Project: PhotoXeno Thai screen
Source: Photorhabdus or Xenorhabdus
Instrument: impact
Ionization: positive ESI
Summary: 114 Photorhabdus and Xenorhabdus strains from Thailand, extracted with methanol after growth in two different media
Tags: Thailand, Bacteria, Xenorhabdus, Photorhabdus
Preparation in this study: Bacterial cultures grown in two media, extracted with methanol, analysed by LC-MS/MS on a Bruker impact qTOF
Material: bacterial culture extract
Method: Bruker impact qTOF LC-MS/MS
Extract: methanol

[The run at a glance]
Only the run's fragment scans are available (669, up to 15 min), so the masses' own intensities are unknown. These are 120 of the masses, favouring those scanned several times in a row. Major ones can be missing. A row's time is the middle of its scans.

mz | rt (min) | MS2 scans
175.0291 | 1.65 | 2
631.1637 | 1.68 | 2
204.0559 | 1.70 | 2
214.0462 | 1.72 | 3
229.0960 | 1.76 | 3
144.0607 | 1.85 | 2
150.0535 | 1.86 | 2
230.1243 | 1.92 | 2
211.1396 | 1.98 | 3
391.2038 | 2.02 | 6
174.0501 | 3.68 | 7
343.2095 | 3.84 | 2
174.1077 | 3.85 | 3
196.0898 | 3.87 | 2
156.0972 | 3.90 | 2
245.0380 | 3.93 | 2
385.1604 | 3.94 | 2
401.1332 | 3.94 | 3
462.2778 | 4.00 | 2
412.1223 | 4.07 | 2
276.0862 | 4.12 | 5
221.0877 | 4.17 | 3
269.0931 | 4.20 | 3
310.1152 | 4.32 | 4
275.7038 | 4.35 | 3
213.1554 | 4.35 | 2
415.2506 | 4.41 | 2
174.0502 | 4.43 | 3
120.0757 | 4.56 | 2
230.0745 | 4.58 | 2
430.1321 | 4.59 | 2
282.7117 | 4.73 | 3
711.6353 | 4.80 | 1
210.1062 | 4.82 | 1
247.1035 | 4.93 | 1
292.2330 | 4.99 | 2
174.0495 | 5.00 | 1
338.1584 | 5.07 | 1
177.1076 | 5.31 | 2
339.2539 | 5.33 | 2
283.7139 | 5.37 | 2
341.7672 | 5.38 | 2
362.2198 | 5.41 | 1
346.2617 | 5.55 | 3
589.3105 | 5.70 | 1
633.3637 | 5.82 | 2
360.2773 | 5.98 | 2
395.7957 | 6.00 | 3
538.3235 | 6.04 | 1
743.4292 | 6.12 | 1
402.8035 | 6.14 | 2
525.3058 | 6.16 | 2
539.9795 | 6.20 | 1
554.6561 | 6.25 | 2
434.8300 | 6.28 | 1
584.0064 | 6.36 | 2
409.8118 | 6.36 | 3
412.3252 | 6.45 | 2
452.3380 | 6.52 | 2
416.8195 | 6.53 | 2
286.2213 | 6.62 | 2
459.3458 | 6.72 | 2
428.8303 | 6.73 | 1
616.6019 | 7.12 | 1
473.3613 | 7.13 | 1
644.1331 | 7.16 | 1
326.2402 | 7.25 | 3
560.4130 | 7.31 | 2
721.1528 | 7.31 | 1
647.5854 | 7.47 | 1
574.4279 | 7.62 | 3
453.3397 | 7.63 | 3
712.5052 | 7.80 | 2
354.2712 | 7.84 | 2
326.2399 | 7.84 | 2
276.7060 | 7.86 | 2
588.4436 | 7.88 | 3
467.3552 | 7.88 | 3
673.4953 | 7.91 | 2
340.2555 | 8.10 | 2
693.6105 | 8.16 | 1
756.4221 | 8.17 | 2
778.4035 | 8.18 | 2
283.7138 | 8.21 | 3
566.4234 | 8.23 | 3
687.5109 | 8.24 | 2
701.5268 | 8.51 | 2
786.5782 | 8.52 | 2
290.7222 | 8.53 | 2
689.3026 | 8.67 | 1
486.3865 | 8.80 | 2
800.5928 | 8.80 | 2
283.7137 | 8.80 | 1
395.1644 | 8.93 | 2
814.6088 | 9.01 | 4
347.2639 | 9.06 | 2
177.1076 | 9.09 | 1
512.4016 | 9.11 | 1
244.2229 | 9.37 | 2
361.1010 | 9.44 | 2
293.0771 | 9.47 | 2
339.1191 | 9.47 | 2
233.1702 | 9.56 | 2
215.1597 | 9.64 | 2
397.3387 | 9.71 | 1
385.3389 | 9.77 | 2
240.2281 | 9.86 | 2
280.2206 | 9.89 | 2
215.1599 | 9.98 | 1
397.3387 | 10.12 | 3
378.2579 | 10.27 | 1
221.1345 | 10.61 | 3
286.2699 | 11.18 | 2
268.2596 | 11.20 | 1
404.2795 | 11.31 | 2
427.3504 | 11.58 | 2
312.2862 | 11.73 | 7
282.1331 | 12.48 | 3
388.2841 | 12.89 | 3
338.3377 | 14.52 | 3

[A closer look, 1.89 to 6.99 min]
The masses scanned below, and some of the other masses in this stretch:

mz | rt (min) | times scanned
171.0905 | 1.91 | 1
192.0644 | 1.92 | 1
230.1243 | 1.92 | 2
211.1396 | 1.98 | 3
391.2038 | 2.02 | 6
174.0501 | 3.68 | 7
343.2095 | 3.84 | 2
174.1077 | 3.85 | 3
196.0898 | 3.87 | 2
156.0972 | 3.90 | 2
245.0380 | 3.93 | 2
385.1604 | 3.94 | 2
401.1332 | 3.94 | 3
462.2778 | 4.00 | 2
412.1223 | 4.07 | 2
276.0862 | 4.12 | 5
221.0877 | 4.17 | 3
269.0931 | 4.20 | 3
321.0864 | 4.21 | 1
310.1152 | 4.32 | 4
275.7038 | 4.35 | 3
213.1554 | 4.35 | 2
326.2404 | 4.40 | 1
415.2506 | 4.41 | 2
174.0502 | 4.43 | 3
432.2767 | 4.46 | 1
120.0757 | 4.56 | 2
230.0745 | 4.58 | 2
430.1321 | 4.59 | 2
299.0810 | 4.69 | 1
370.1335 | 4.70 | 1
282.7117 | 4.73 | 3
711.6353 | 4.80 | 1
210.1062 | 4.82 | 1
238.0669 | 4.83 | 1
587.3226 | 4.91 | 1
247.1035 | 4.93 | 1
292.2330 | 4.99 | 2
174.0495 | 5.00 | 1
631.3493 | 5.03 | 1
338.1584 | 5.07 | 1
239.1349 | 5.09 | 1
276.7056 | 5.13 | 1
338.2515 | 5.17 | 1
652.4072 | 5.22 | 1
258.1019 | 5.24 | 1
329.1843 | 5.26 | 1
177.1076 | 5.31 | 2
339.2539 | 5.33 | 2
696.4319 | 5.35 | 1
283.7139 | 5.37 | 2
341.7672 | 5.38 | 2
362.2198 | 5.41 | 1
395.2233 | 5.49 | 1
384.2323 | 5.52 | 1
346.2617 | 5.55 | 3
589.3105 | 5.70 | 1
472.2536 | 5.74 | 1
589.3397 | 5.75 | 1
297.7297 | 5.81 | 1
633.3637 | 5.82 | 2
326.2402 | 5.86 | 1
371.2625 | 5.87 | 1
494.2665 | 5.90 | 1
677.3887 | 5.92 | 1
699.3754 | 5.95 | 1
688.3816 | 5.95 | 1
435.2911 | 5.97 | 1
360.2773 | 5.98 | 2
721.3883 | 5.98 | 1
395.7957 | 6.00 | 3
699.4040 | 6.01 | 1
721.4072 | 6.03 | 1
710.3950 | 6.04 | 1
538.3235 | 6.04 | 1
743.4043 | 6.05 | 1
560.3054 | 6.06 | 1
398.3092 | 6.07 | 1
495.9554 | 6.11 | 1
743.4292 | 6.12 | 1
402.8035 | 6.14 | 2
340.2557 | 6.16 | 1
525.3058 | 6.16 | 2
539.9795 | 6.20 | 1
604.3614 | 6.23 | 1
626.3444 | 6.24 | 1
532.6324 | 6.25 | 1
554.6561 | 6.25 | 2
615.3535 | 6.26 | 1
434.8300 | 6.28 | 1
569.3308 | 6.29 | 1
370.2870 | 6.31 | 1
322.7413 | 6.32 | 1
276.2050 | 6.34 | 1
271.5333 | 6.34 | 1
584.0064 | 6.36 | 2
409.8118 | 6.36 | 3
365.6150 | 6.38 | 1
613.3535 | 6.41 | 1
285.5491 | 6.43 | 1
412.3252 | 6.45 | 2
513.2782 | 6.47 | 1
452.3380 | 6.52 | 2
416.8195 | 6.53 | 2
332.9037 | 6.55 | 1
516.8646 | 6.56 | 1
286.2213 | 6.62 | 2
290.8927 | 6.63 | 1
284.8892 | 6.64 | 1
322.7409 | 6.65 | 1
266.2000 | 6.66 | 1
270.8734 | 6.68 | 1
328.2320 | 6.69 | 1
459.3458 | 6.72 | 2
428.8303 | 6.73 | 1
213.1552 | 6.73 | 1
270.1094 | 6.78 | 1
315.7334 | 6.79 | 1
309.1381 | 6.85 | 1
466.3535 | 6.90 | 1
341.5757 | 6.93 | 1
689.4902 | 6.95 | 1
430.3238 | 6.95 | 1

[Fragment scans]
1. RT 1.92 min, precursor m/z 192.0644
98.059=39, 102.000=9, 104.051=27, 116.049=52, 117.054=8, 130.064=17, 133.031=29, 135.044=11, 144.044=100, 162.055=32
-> C10H10NO3+; most likely C10H9NO3 as [M+H]+. No structure assigned.
Fragment ions:
  116.049 C8H6N+
  130.064 C9H8N+
  135.044 C8H7O2+
  144.044 C9H6NO+
  162.055 C9H8NO2+

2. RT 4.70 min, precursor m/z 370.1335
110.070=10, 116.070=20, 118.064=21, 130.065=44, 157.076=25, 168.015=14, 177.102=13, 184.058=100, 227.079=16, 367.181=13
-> C17H21N3NaO5+; most likely C17H21N3O5 as [M+Na]+. No structure assigned. Likely class: Carboxylic acids and derivatives. This ion alone may not settle the call.
Fragment ions:
  116.070 C5H10NO2+
  130.065 C9H8N+
  157.076 C10H9N2+

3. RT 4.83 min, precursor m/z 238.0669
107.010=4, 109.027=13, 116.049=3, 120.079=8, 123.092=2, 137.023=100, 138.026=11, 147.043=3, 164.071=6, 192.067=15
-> Ion formula C11H12NO5+; adduct and structure open.
Fragment ions:
  109.027 C6H5O2+
  120.079 C8H10N+
  137.023 C7H5O3+
  164.071 C9H10NO2+

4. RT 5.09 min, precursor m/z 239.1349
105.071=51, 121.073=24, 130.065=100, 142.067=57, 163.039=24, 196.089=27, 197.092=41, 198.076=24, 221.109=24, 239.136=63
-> No confident match or formula.

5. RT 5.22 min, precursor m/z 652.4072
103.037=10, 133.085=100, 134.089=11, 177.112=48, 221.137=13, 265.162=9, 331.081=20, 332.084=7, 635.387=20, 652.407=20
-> C28H62NO15+; most likely C28H58O15 as [M+NH4]+. No structure assigned.
Fragment ions:
  103.037 C4H7O3+
  221.137 C10H21O5+
  265.162 C12H25O6+
  635.387 C28H59O15+
  652.407 C28H62NO15+ precursor

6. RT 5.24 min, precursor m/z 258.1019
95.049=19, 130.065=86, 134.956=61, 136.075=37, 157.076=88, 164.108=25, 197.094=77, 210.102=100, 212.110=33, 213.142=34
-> Unknown.

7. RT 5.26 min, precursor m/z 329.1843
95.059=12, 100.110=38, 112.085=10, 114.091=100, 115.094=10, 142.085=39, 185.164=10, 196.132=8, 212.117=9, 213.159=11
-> Tentative formulas, best first: C19H25N2O3+, score 0.54. The first would be C19H24N2O3 as [M+H]+. If C19H25N2O3+: fragments: 213.159 C11H21N2O2+, 196.132 C11H18NO2+, 142.085 C7H12NO2+, 114.091 C6H12NO+, 100.110 C6H14N+, 95.059 C5H7N2+.

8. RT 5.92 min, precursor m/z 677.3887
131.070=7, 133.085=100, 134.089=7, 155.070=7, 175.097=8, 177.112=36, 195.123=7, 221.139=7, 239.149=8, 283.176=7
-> Tentative formulas, best first: C37H57O11+, score 0.14.

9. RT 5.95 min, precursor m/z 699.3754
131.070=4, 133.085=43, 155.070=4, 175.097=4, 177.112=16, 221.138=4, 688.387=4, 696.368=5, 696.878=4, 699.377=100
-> Tentative formulas, best first: C42H50F3N4O2+, score 0.36; C32H59O16+, score 0.09.

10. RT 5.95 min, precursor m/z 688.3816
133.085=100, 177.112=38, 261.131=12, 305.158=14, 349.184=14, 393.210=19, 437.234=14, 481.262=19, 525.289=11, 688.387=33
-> Tentative formulas, best first: C41H54NO8+, score 0.14; C34H58NO13+, score 0.11.

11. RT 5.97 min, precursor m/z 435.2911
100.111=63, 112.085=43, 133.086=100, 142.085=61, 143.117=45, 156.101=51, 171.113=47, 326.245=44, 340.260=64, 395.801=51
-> Low-mass fragments fit 100.111 C6H14N+.

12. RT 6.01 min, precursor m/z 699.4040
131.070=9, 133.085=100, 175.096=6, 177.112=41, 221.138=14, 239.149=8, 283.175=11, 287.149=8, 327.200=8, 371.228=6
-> Tentative formulas, best first: C40H59O10+, score 0.23.

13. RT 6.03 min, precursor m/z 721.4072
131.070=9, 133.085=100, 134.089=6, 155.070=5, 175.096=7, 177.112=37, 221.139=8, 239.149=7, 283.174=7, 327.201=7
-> Tentative formulas, best first: C39H61O12+, score 0.13.

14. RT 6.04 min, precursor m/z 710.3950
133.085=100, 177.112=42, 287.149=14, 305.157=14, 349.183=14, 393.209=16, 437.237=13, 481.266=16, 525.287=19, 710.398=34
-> Tentative formulas, best first: C33H60NO15+, score 0.17.

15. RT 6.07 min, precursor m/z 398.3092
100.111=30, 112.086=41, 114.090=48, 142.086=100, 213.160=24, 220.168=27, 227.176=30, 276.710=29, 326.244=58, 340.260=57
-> Low-mass fragments fit 100.111 C6H14N+.

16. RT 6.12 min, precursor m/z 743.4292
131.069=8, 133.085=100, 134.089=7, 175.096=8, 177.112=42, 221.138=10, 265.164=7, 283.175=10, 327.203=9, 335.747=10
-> Tentative formulas, best first: C42H63O11+, score 0.19.

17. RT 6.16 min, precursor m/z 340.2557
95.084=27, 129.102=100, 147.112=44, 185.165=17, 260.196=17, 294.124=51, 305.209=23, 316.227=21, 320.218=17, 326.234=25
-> Unassigned.

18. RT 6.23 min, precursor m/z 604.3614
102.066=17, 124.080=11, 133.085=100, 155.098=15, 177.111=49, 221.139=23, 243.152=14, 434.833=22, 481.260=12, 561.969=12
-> Best ion formula, uncertain: C30H54NO11+. A better scan would help confirm this.
Fragment ions:
  481.260 C22H41O11+

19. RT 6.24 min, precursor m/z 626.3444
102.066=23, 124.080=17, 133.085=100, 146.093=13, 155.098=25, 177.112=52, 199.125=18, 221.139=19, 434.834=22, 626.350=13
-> Best ion formula, uncertain: C30H53NNaO11+. This ion alone may not settle the call.
Fragment ions:
  146.093 C8H13NNa+
  221.139 C10H21O5+
  626.350 C30H53NNaO11+ precursor

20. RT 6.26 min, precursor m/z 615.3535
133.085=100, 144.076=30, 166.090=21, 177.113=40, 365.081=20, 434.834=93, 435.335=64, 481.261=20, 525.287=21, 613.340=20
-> No annotation.

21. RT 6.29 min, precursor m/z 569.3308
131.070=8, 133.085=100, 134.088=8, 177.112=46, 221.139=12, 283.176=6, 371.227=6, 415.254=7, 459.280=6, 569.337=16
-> Best ion formula, uncertain: C31H45N4O6+. This ion alone may not settle the call.
Fragment ions:
  131.070 C6H11O3+
  459.280 C26H39N2O5+

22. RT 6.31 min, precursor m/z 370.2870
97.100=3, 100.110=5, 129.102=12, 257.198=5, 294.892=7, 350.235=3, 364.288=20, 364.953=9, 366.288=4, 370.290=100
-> Low-mass fragments fit 100.110 C6H14N+, 97.100 C7H13+.

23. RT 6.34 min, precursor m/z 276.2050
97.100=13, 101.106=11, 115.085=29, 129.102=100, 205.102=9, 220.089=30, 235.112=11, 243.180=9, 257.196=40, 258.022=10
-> Low-mass fragments fit 115.085 C5H11N2O+, 101.106 C5H13N2+, 97.100 C7H13+.

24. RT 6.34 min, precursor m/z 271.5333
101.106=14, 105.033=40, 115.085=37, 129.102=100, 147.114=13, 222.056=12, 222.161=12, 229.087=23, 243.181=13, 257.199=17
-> Unknown.

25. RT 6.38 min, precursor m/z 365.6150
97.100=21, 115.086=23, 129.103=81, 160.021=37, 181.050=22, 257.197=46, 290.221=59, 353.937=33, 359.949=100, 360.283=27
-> Low-mass fragments fit 115.086 C5H11N2O+, 97.100 C7H13+.

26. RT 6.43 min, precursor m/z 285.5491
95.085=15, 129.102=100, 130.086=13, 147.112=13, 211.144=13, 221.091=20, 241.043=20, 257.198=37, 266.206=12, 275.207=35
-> Not annotated.

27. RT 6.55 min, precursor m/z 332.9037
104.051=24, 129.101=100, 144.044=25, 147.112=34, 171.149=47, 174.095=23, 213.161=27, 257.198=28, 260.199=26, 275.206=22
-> Unassigned.

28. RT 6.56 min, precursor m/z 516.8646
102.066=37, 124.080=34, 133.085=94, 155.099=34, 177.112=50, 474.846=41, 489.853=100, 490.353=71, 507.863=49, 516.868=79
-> Mass differences fit HCN to 489.853.

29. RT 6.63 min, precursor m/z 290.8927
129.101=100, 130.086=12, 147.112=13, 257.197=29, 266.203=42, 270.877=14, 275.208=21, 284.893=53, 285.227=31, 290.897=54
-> No annotation.

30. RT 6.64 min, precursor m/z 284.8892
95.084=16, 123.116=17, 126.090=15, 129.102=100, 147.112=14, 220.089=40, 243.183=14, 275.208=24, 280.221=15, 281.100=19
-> Unassigned.

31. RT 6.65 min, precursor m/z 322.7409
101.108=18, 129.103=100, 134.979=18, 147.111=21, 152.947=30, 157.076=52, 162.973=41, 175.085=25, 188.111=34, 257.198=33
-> Low-mass fragments fit 101.108 C5H13N2+.

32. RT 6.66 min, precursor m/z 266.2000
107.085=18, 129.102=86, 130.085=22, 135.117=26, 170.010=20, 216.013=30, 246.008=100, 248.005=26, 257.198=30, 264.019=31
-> No annotation.

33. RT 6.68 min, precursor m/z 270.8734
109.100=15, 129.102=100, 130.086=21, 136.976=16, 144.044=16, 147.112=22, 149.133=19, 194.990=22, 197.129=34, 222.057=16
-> Unknown.

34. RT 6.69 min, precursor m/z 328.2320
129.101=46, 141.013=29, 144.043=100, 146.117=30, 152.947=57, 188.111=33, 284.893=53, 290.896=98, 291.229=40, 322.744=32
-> Unknown.

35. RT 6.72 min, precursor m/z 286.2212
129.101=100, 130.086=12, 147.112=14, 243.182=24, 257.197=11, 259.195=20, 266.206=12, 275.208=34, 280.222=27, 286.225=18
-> Unknown.

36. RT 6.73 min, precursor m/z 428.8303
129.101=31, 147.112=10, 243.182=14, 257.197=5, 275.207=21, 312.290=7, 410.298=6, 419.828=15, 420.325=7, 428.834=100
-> Not annotated.

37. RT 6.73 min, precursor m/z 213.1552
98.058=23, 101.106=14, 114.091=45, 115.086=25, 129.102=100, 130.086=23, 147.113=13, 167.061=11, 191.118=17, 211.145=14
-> Low-mass fragments fit 101.106 C5H13N2+.

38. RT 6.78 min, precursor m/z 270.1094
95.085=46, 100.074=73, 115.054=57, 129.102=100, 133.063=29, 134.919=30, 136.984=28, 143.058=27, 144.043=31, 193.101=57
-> C16H16NO3+; most likely C16H15NO3 as [M+H]+. No structure assigned. A better scan would help confirm this.
Fragment ions:
  95.085 C7H11+
  100.074 C5H10NO+
  115.054 C9H7+
  133.063 C9H9O+
  144.043 C9H6NO+
  193.101 C15H13+

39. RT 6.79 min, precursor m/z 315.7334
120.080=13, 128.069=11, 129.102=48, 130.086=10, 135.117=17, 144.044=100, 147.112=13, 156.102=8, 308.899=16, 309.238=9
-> Unassigned.

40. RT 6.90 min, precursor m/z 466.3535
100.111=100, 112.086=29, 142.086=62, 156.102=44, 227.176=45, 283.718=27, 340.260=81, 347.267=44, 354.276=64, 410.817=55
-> Low-mass fragments fit 100.111 C6H14N+. Tentative formulas, best first: C27H48NO5+, score 0.17.

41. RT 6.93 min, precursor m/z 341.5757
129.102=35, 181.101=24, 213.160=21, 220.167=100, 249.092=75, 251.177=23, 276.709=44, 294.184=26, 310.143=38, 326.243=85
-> Unassigned.

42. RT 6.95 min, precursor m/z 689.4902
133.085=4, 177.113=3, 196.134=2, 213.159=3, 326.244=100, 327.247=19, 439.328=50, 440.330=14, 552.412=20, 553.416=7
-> Best ion formula, uncertain: C37H65N6O6+.
Candidates for C37H64N6O6 [M+H]+, with the chance of each:
  CNC(C(=O)NC(C(=O)N(C)C(C(=O)N(C)C(C(=O)N(C)C(C(=O)NCCc1ccc(O)cc1)C(C)C)C(C)C)C(C)C)C(C)C)C(C)C, p=0.08
  CNC(C(=O)NC(C(=O)N(C)C(C(=O)N(C)C(C(=O)N(C)C(C(=O)NCC(O)c1ccccc1)C(C)C)C(C)C)C(C)C)C(C)C)C(C)C, p=0.07
  CNC(C(=O)NC(C(=O)N(C)C(C(=O)N(C)C(C(=O)N(C)C(C(=O)NCCc1ccccc1O)C(C)C)C(C)C)C(C)C)C(C)C)C(C)C (in silico), p=0.05
  CNC(C(=O)NC(C(=O)N(C)C(C(=O)N(C)C(C(=O)N(C)C(C(=O)NCCc1cccc(O)c1)C(C)C)C(C)C)C(C)C)C(C)C)C(C)C (in silico), p=0.03
  other, p=0.77

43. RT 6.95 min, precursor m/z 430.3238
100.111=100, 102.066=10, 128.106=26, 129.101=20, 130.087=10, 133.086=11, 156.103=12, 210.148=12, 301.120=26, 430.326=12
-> Low-mass fragments fit 156.103 C8H14NO2+, 100.111 C6H14N+. Tentative formulas, best first: C22H44N3O5+, score 0.19.

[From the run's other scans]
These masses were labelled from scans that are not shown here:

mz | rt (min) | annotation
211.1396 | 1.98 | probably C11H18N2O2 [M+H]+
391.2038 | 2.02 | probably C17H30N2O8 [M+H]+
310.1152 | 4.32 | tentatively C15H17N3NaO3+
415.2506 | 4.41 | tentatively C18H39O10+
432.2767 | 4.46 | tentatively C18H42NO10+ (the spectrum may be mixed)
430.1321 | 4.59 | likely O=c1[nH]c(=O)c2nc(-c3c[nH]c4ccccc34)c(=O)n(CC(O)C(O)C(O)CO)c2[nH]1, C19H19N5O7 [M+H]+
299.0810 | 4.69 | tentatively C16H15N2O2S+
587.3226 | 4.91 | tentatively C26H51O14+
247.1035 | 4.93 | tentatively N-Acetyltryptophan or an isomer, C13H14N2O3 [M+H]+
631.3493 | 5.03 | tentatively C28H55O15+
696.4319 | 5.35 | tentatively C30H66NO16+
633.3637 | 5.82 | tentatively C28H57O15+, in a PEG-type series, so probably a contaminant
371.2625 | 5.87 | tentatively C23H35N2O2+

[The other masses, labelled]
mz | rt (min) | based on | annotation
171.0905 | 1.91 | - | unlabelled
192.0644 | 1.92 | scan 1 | probably C10H9NO3 [M+H]+
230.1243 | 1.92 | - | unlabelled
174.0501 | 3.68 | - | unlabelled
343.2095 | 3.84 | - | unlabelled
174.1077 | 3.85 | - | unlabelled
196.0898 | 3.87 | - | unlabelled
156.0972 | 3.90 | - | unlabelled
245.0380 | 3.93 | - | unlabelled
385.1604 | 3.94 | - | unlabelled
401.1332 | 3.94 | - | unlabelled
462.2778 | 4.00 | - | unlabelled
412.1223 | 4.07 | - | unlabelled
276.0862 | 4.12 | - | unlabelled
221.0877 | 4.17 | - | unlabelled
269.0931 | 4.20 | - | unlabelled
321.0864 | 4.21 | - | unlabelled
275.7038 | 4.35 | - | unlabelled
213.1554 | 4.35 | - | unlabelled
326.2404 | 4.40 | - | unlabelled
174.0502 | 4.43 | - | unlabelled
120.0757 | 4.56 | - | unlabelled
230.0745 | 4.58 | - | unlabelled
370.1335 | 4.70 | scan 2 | probably C17H21N3O5 [M+Na]+
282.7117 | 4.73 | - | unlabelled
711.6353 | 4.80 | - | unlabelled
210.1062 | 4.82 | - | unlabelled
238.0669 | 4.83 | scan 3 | C11H12NO5+
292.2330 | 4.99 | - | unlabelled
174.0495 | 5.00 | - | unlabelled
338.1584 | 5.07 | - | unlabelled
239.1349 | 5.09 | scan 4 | unlabelled
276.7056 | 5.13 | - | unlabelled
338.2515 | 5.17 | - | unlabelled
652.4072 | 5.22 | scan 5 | probably C28H58O15 [M+NH4]+
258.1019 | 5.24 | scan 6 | unlabelled
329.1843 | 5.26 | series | probably an ethoxylated polymer, in a series 44.026 Da apart in neutral mass
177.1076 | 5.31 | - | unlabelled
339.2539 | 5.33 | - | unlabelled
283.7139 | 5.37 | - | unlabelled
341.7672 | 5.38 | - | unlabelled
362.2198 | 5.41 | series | probably an ethoxylated polymer, in a series 44.026 Da apart in neutral mass
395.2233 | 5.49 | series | probably an ethoxylated polymer, in a series 44.026 Da apart in neutral mass
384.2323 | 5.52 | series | probably an ethoxylated polymer, in a series 44.026 Da apart in neutral mass
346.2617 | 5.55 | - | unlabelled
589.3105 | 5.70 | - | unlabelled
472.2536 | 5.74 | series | probably an ethoxylated polymer, in a series 44.026 Da apart in neutral mass
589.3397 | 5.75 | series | probably an ethoxylated polymer, in a series 44.026 Da apart in neutral mass
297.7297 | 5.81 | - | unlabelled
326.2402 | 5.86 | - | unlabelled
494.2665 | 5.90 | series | probably an ethoxylated polymer, in a series 44.026 Da apart in neutral mass
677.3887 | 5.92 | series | probably an ethoxylated polymer, in a series 44.026 Da apart in neutral mass
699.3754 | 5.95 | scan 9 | unlabelled
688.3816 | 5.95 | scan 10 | unlabelled
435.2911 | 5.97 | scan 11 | unlabelled
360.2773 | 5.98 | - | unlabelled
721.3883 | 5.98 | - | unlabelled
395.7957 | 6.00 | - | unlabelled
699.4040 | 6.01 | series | probably an ethoxylated polymer, in a series 44.026 Da apart in neutral mass
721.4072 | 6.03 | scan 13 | unlabelled
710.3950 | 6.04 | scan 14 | unlabelled
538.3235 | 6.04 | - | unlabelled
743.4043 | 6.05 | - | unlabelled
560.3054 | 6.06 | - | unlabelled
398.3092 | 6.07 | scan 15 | unlabelled
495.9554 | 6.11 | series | probably an ethoxylated polymer, in a series 44.026 Da apart in neutral mass
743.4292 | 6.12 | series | probably an ethoxylated polymer, in a series 44.026 Da apart in neutral mass
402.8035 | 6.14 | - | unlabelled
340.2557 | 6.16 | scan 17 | unlabelled
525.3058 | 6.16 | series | probably an ethoxylated polymer, in a series 44.026 Da apart in neutral mass
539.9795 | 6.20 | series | probably an ethoxylated polymer, in a series 44.026 Da apart in neutral mass
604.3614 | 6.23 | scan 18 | tentatively C30H54NO11+
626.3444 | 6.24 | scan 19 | tentatively C30H53NNaO11+
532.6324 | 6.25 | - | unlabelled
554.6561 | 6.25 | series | probably an ethoxylated polymer, in a series 44.026 Da apart in neutral mass
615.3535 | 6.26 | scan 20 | unlabelled
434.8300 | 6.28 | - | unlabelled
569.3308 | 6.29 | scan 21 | tentatively C31H45N4O6+
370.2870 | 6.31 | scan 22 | unlabelled
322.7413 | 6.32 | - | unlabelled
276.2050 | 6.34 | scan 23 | unlabelled
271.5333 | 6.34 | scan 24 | unlabelled
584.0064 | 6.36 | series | probably an ethoxylated polymer, in a series 44.026 Da apart in neutral mass
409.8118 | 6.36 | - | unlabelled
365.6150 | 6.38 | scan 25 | unlabelled
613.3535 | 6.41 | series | probably an ethoxylated polymer, in a series 44.026 Da apart in neutral mass
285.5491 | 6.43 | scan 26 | unlabelled
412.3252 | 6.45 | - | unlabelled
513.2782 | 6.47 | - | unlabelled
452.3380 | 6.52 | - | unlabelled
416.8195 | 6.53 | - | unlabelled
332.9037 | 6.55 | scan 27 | unlabelled
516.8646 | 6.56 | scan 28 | unlabelled
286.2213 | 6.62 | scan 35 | unlabelled
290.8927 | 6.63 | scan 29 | unlabelled
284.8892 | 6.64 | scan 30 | unlabelled
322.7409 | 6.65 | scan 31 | unlabelled
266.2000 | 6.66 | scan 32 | unlabelled
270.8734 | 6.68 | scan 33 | unlabelled
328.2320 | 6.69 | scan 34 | unlabelled
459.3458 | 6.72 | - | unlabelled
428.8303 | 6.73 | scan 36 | unlabelled
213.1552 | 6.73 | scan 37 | unlabelled
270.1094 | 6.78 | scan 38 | probably C16H15NO3 [M+H]+
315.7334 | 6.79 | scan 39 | unlabelled
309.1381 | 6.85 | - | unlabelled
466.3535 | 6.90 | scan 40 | unlabelled
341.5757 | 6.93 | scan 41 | unlabelled
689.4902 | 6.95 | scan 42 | tentatively C37H65N6O6+
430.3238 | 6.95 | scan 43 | unlabelled